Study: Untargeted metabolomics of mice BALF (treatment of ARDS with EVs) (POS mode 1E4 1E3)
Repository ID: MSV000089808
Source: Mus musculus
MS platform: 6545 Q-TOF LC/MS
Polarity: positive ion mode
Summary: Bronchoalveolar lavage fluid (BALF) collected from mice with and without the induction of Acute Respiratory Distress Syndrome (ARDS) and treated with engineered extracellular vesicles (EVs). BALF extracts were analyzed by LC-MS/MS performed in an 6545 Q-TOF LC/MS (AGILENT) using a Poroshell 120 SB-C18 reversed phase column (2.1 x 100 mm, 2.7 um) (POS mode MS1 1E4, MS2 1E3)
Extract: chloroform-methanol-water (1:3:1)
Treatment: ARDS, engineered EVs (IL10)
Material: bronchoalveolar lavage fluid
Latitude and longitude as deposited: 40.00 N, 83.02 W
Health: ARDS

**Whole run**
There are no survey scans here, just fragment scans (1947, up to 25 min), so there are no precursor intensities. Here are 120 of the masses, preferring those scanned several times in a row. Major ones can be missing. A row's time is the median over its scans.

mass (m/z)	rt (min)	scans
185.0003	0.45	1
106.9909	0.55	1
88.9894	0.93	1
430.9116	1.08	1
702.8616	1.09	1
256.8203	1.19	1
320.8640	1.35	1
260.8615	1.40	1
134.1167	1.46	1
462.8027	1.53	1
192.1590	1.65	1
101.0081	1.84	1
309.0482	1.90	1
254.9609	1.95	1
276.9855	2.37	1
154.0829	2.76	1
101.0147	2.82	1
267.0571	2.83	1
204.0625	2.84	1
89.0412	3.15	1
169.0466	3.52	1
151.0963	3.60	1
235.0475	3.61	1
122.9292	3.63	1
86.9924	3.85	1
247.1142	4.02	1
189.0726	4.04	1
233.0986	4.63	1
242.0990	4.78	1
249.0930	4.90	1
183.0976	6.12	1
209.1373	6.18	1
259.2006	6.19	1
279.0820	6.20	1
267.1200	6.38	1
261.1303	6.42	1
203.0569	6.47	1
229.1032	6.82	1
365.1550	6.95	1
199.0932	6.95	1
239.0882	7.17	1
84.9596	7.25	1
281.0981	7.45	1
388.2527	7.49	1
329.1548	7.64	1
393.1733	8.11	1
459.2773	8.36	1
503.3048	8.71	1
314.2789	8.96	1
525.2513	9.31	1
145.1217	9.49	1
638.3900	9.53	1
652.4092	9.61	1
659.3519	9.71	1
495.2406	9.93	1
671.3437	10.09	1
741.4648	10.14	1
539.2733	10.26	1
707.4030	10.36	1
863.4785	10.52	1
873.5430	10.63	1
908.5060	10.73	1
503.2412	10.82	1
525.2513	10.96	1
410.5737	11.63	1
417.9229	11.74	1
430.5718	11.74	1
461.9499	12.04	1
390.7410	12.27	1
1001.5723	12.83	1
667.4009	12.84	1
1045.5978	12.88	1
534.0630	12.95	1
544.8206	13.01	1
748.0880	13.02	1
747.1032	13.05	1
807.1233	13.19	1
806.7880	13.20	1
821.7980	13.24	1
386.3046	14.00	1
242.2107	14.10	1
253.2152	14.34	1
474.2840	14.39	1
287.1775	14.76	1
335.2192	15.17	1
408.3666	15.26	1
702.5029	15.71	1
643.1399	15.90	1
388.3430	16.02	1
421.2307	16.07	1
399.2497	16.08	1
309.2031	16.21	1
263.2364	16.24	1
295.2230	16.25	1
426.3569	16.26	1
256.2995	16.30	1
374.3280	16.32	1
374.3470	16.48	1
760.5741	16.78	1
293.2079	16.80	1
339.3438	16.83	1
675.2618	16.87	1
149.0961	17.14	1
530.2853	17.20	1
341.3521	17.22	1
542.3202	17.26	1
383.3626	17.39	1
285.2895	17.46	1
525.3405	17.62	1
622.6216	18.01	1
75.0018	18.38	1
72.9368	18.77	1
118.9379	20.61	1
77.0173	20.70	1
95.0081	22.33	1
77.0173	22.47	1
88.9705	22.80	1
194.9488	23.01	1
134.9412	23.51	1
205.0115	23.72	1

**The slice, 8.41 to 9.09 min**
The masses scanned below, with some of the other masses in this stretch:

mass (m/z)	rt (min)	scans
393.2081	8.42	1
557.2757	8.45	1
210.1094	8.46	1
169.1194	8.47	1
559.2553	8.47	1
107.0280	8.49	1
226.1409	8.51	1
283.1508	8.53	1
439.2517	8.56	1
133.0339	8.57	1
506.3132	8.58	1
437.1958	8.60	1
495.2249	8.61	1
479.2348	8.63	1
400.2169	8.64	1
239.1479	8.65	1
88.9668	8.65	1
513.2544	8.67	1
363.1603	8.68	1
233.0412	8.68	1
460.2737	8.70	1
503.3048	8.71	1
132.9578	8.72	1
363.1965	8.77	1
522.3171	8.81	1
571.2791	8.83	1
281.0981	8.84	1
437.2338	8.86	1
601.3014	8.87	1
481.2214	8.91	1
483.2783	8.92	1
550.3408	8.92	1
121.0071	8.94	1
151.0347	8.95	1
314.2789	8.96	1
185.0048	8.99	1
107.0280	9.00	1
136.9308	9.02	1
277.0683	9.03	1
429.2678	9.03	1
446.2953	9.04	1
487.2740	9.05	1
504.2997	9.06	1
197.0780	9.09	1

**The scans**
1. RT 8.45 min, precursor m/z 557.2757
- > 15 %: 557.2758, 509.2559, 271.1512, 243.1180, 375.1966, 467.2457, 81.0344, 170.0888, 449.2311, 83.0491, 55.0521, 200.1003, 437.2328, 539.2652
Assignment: Precursor loses H2O to 539.2652. No confident formula. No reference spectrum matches.

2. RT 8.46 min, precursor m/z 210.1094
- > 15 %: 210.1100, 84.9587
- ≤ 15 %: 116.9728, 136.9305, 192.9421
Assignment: Ion formula probably C9H17NNaO3+. Another ion of the same compound would help confirm this.

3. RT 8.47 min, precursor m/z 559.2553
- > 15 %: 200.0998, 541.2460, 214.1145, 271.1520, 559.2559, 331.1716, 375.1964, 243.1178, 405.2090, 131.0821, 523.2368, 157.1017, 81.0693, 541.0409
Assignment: Precursor loses H2O to 541.2460. No confident formula. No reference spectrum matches.

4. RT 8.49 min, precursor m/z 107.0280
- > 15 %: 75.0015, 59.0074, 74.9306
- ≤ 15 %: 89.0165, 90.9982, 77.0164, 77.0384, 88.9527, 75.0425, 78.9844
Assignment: Precursor loses H2O to 89.0165, CH4O to 75.0015. No confident formula. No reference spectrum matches.

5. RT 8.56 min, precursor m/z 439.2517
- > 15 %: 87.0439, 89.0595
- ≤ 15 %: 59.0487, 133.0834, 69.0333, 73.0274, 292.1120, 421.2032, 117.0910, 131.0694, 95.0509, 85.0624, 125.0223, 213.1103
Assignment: Likely formula C20H38O10 ([M+H]+, ion C20H39O10+). (p = 0.82).
Assigned peaks:
59.0487 C3H7O+
69.0333 C4H5O+
73.0274 C3H5O2+
87.0439 C4H7O2+
89.0595 C4H9O2+
Possible structures for C20H38O10 [M+H]+ (probability):
8% C=C(C)C(=O)OCCOCCOCCOCCOCCOCCOCCOCCO
6% C=COCCOCCOCCOCCOCCOCCOCCOCCOC(C)=O
4% CC(=O)OCCOCCOCCOCCOCCOCCOCC1COC(C)(C)O1 (in silico)
82% none of these

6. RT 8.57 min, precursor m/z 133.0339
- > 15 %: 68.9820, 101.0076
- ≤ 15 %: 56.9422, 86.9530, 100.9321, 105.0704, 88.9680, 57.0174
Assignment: Reads as magnesium adduct ion (MgC3H9O4+). (p = 0.74)

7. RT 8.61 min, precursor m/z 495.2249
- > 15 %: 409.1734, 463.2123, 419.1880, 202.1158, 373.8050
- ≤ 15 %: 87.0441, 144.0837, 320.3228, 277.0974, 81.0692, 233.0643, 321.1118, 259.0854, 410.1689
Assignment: No confident formula. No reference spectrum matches.

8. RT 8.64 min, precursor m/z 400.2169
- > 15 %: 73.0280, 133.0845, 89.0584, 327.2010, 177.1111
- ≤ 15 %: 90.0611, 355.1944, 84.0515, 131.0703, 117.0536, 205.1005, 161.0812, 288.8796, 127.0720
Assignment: Ion formula probably C16H34NO10+. (p = 0.65).
Assigned peaks:
73.0280 C3H5O2+
89.0584 C4H9O2+
131.0703 C6H11O3+
133.0845 C6H13O3+
177.1111 C8H17O4+
327.2010 C14H31O8+ loss of C2H3NO2
355.1944 C15H31O9+ loss of CH3NO
Possible structures for C16H30O10 [M+NH4]+ (probability):
38% O=C(O)CCOCCOCCOCCOCCOCCOCCC(=O)O
3% O=COCCOCCOCCOCCOCCOCCOCCOC=O (in silico)
59% none of these

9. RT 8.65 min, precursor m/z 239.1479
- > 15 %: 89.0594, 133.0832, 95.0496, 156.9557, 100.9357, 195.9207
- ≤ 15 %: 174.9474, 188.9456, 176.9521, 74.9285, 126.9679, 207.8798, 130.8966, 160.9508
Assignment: Tentatively pentaethylene glycol, OCCOCCOCCOCCOCCO (C10H22O6, [M+H]+). (p = 0.68).
Assigned peaks:
89.0594 C4H9O2+
95.0496 C6H7O+
Possible structures for C10H22O6 [M+H]+ (probability):
68% pentaethylene glycol, OCCOCCOCCOCCOCCO
32% none of these

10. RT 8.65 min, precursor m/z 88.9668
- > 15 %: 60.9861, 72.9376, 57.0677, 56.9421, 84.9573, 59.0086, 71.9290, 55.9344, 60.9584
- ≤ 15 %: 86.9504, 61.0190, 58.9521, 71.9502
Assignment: Reads as inorganic or metal-containing ion. (p = 0.80)

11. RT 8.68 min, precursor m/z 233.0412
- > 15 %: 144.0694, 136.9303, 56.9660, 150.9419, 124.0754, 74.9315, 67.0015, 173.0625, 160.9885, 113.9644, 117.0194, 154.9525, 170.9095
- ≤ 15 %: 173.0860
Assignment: Ion formula probably C10H10NaO5+. Another ion of the same compound would help confirm this. Some main peaks are unassigned, so the spectrum may be mixed.

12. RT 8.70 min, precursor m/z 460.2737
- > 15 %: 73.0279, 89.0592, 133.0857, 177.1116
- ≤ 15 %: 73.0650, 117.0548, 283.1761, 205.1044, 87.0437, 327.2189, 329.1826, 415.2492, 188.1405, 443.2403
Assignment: Likely formula C19H38O11 ([M+NH4]+, ion C19H42NO11+). (p = 0.95). Class: Carboxylic acids and derivatives.
Assigned peaks:
73.0279 C3H5O2+
73.0650 C4H9O+
87.0437 C4H7O2+
89.0592 C4H9O2+
117.0548 C5H9O3+
133.0857 C6H13O3+
177.1116 C8H17O4+
Possible structures for C19H38O11 [M+NH4]+ (probability):
21% O=COCCOCCOCCOCCOCCOCCOCCOCCOCCO (in silico)
79% none of these

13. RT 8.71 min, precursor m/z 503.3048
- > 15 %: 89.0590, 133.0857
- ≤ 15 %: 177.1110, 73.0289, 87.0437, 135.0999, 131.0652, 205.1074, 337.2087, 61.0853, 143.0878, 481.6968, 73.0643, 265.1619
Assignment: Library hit: undecaethylene glycol; C22H46O12; [M+H]+; OCCOCCOCCOCCOCCOCCOCCOCCOCCOCCOCCO.
Assigned peaks:
87.0437 C4H7O2+
89.0590 C4H9O2+ from *CCOCCO
133.0857 C6H13O3+ from *CCOCCOCCO
135.0999 C6H15O3+ from *CCOCCOCCO
177.1110 C8H17O4+ from *CCOCCOCCOCCO
265.1619 C12H25O6+ from *CCOCCOCCOCCOCCOCCO

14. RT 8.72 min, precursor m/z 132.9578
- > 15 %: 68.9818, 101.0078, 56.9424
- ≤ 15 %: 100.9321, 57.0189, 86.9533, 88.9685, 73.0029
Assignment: Reads as inorganic or metal-containing ion. (p = 0.80)

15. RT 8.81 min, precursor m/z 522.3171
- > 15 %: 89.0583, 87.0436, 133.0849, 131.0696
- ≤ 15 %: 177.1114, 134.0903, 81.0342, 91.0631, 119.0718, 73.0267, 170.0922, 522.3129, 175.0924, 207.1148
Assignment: No confident formula. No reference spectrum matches.

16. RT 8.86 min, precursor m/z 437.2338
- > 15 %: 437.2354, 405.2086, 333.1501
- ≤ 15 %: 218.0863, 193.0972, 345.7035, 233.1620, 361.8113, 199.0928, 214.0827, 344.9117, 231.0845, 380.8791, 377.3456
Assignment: Precursor loses CH4O to 405.2086. No confident formula. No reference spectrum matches.

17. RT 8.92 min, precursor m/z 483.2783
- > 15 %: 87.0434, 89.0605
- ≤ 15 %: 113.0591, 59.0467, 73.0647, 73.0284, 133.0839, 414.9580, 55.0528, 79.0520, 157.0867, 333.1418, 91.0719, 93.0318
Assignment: No confident formula. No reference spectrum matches.

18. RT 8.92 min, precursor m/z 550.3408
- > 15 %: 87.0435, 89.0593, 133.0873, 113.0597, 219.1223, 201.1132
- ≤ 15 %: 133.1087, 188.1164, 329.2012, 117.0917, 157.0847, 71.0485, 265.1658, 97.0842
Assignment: Ion formula probably C23H52NO13+. (p = 0.68).
Assigned peaks:
71.0485 C4H7O+
87.0435 C4H7O2+
89.0593 C4H9O2+
113.0597 C6H9O2+
157.0847 C8H13O3+
201.1132 C13H15NO+•
219.1223 C10H19O5+

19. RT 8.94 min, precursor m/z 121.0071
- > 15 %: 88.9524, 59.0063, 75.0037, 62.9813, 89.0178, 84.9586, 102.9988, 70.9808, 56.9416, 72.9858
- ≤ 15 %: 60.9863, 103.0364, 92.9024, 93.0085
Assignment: Reads as inorganic or metal-containing ion. A better scan would help confirm this. (p = 0.78)

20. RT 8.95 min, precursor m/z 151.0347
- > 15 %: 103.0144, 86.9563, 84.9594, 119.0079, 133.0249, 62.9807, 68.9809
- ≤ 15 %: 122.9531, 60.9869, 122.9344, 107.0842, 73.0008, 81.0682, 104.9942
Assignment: Precursor loses H2O to 133.0249, CH4O to 119.0079. No confident formula. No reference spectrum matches.

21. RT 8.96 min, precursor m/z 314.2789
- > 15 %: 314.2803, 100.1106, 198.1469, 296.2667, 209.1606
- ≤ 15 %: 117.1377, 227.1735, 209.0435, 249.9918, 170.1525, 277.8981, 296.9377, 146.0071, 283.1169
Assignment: Likely formula C17H35N3O2 ([M+H]+, ion C17H36N3O2+). A better scan would help confirm this. (p = 0.90).
Assigned peaks:
100.1106 C6H14N+
117.1377 C6H17N2+
170.1525 C10H20NO+
198.1469 C11H20NO2+
227.1735 C12H23N2O2+ loss of C5H13N
296.2667 C17H34N3O+ loss of H2O
314.2803 C17H36N3O2+ (precursor)
Possible structures for C17H35N3O2 [M+H]+ (probability):
18% CCCCCNC(=O)CCCCC(=O)NCCCCCCN (in silico)
82% none of these

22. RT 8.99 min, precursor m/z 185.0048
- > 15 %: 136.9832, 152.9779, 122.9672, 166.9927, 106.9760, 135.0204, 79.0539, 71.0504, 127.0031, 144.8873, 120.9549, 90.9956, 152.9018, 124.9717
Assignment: Reads as inorganic or metal-containing ion. (p = 0.80)

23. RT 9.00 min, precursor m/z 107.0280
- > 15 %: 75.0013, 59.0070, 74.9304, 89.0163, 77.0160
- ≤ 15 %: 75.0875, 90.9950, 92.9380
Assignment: Precursor loses H2O to 89.0163, CH4O to 75.0013. No confident formula. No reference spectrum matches.

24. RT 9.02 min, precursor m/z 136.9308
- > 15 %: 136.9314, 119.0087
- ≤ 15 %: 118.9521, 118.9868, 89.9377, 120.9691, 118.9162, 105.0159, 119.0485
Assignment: Reads as inorganic or metal-containing ion. A better scan would help confirm this. (p = 0.78)

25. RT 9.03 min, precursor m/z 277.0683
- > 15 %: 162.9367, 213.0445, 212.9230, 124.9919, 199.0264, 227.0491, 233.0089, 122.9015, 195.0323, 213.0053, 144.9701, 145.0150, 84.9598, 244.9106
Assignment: Ion formula probably C12H14NaO6+. Another ion of the same compound would help confirm this. Some main peaks are unassigned, so the spectrum may be mixed.

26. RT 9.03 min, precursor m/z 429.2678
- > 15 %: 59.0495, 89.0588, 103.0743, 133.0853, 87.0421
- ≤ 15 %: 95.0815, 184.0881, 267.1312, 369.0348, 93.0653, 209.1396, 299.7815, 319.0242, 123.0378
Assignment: Likely formula C19H40O10 ([M+H]+, ion C19H41O10+). (p = 0.93). Class: Organooxygen compounds.
Assigned peaks:
59.0495 C3H7O+
89.0588 C4H9O2+
103.0743 C5H11O2+
133.0853 C6H13O3+
184.0881 C13H12O+•
Possible structures for C19H40O10 [M+H]+ (probability):
52% nonaethylene glycol monomethyl ether, COCCOCCOCCOCCOCCOCCOCCOCCOCCO
48% none of these

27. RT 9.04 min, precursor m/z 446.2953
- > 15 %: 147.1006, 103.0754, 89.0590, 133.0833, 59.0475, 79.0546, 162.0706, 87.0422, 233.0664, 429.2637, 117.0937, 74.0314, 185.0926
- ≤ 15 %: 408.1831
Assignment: Appears at about the same time as scan 26, and the two masses fit one molecule, C19H40O10, as [M+H]+ there and [M+NH4]+ here. The ion is then C19H44NO10+.

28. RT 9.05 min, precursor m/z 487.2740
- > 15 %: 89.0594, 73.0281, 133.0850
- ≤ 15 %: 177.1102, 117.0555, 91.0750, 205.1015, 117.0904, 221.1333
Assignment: Ion formula probably C21H43O12+. (p = 0.54).
Assigned peaks:
73.0281 C3H5O2+
89.0594 C4H9O2+
133.0850 C6H13O3+
177.1102 C8H17O4+
Possible structures for C21H42O12 [M+H]+ (probability):
14% O=COCCOCCOCCOCCOCCOCCOCCOCCOCCOCCO (in silico)
86% none of these

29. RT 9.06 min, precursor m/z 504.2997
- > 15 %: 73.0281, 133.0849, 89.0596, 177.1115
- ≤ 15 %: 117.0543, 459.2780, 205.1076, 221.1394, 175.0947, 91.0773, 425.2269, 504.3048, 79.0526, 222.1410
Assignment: Likely formula C21H42O12 ([M+NH4]+, ion C21H46NO12+). (p = 0.92).
Assigned peaks:
73.0281 C3H5O2+
89.0596 C4H9O2+
117.0543 C5H9O3+
133.0849 C6H13O3+
177.1115 C8H17O4+
459.2780 C20H43O11+ loss of CH3NO
504.3048 C21H46NO12+ (precursor)

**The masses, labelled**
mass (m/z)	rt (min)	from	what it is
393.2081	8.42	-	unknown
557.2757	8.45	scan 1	unknown
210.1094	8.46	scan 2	tentatively C9H17NNaO3+
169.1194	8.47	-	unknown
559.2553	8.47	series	probably an ethoxylated polymer, one of a series 44.026 Da apart in neutral mass
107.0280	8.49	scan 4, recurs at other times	unknown (perhaps background, or a peak's tail)
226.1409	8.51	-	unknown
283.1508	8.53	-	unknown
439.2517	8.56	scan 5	probably C20H38O10 [M+H]+
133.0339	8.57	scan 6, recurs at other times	probably a magnesium adduct ion (perhaps background, or a peak's tail)
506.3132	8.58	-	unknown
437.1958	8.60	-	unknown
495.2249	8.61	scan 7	unknown
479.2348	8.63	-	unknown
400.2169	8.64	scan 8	tentatively C16H34NO10+
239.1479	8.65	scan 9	tentatively pentaethylene glycol, C10H22O6 [M+H]+, usually a lab contaminant
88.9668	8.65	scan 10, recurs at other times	probably an inorganic or metal-containing ion (perhaps background, or a peak's tail)
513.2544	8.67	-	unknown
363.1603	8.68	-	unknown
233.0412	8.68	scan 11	tentatively C10H10NaO5+ (the spectrum may be mixed)
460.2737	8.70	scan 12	probably C19H38O11 [M+NH4]+, in a PEG-type series, so probably a contaminant
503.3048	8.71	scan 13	putatively undecaethylene glycol, C22H46O12 [M+H]+, usually a lab contaminant
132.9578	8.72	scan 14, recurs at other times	probably an inorganic or metal-containing ion (perhaps background, or a peak's tail)
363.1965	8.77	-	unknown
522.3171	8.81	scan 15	unknown
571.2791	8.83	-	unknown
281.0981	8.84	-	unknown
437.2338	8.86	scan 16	unknown
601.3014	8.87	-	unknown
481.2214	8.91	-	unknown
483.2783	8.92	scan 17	unknown
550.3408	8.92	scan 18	tentatively C23H52NO13+
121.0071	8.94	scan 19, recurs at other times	probably an inorganic or metal-containing ion (perhaps background, or a peak's tail)
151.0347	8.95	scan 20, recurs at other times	unknown (perhaps background, or a peak's tail)
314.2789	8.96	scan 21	probably C17H35N3O2 [M+H]+
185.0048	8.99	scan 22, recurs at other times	probably an inorganic or metal-containing ion (perhaps background, or a peak's tail)
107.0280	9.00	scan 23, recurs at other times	unknown (perhaps background, or a peak's tail)
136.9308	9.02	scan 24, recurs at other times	probably an inorganic or metal-containing ion (perhaps background, or a peak's tail)
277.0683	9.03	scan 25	tentatively C12H14NaO6+ (the spectrum may be mixed)
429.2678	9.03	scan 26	probably C19H40O10 [M+H]+
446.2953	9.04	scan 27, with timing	probably [M+NH4]+ of the molecule that gives 429.2678 (C19H40O10)
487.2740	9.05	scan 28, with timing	probably [M+H]+ of the molecule that gives 504.2997 (C21H42O12), in a PEG-type series, so probably a contaminant
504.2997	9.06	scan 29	probably C21H42O12 [M+NH4]+, in a PEG-type series, so probably a contaminant
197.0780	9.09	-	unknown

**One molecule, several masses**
- At 9.03 min, 2 masses probably come from one molecule, C19H40O10: 429.2678 [M+H]+ and 446.2953 [M+NH4]+.
- At 9.06 min, 2 masses probably come from one molecule, C21H42O12, in a PEG-type series, so probably a contaminant: 504.2997 [M+NH4]+ and 487.2740 [M+H]+.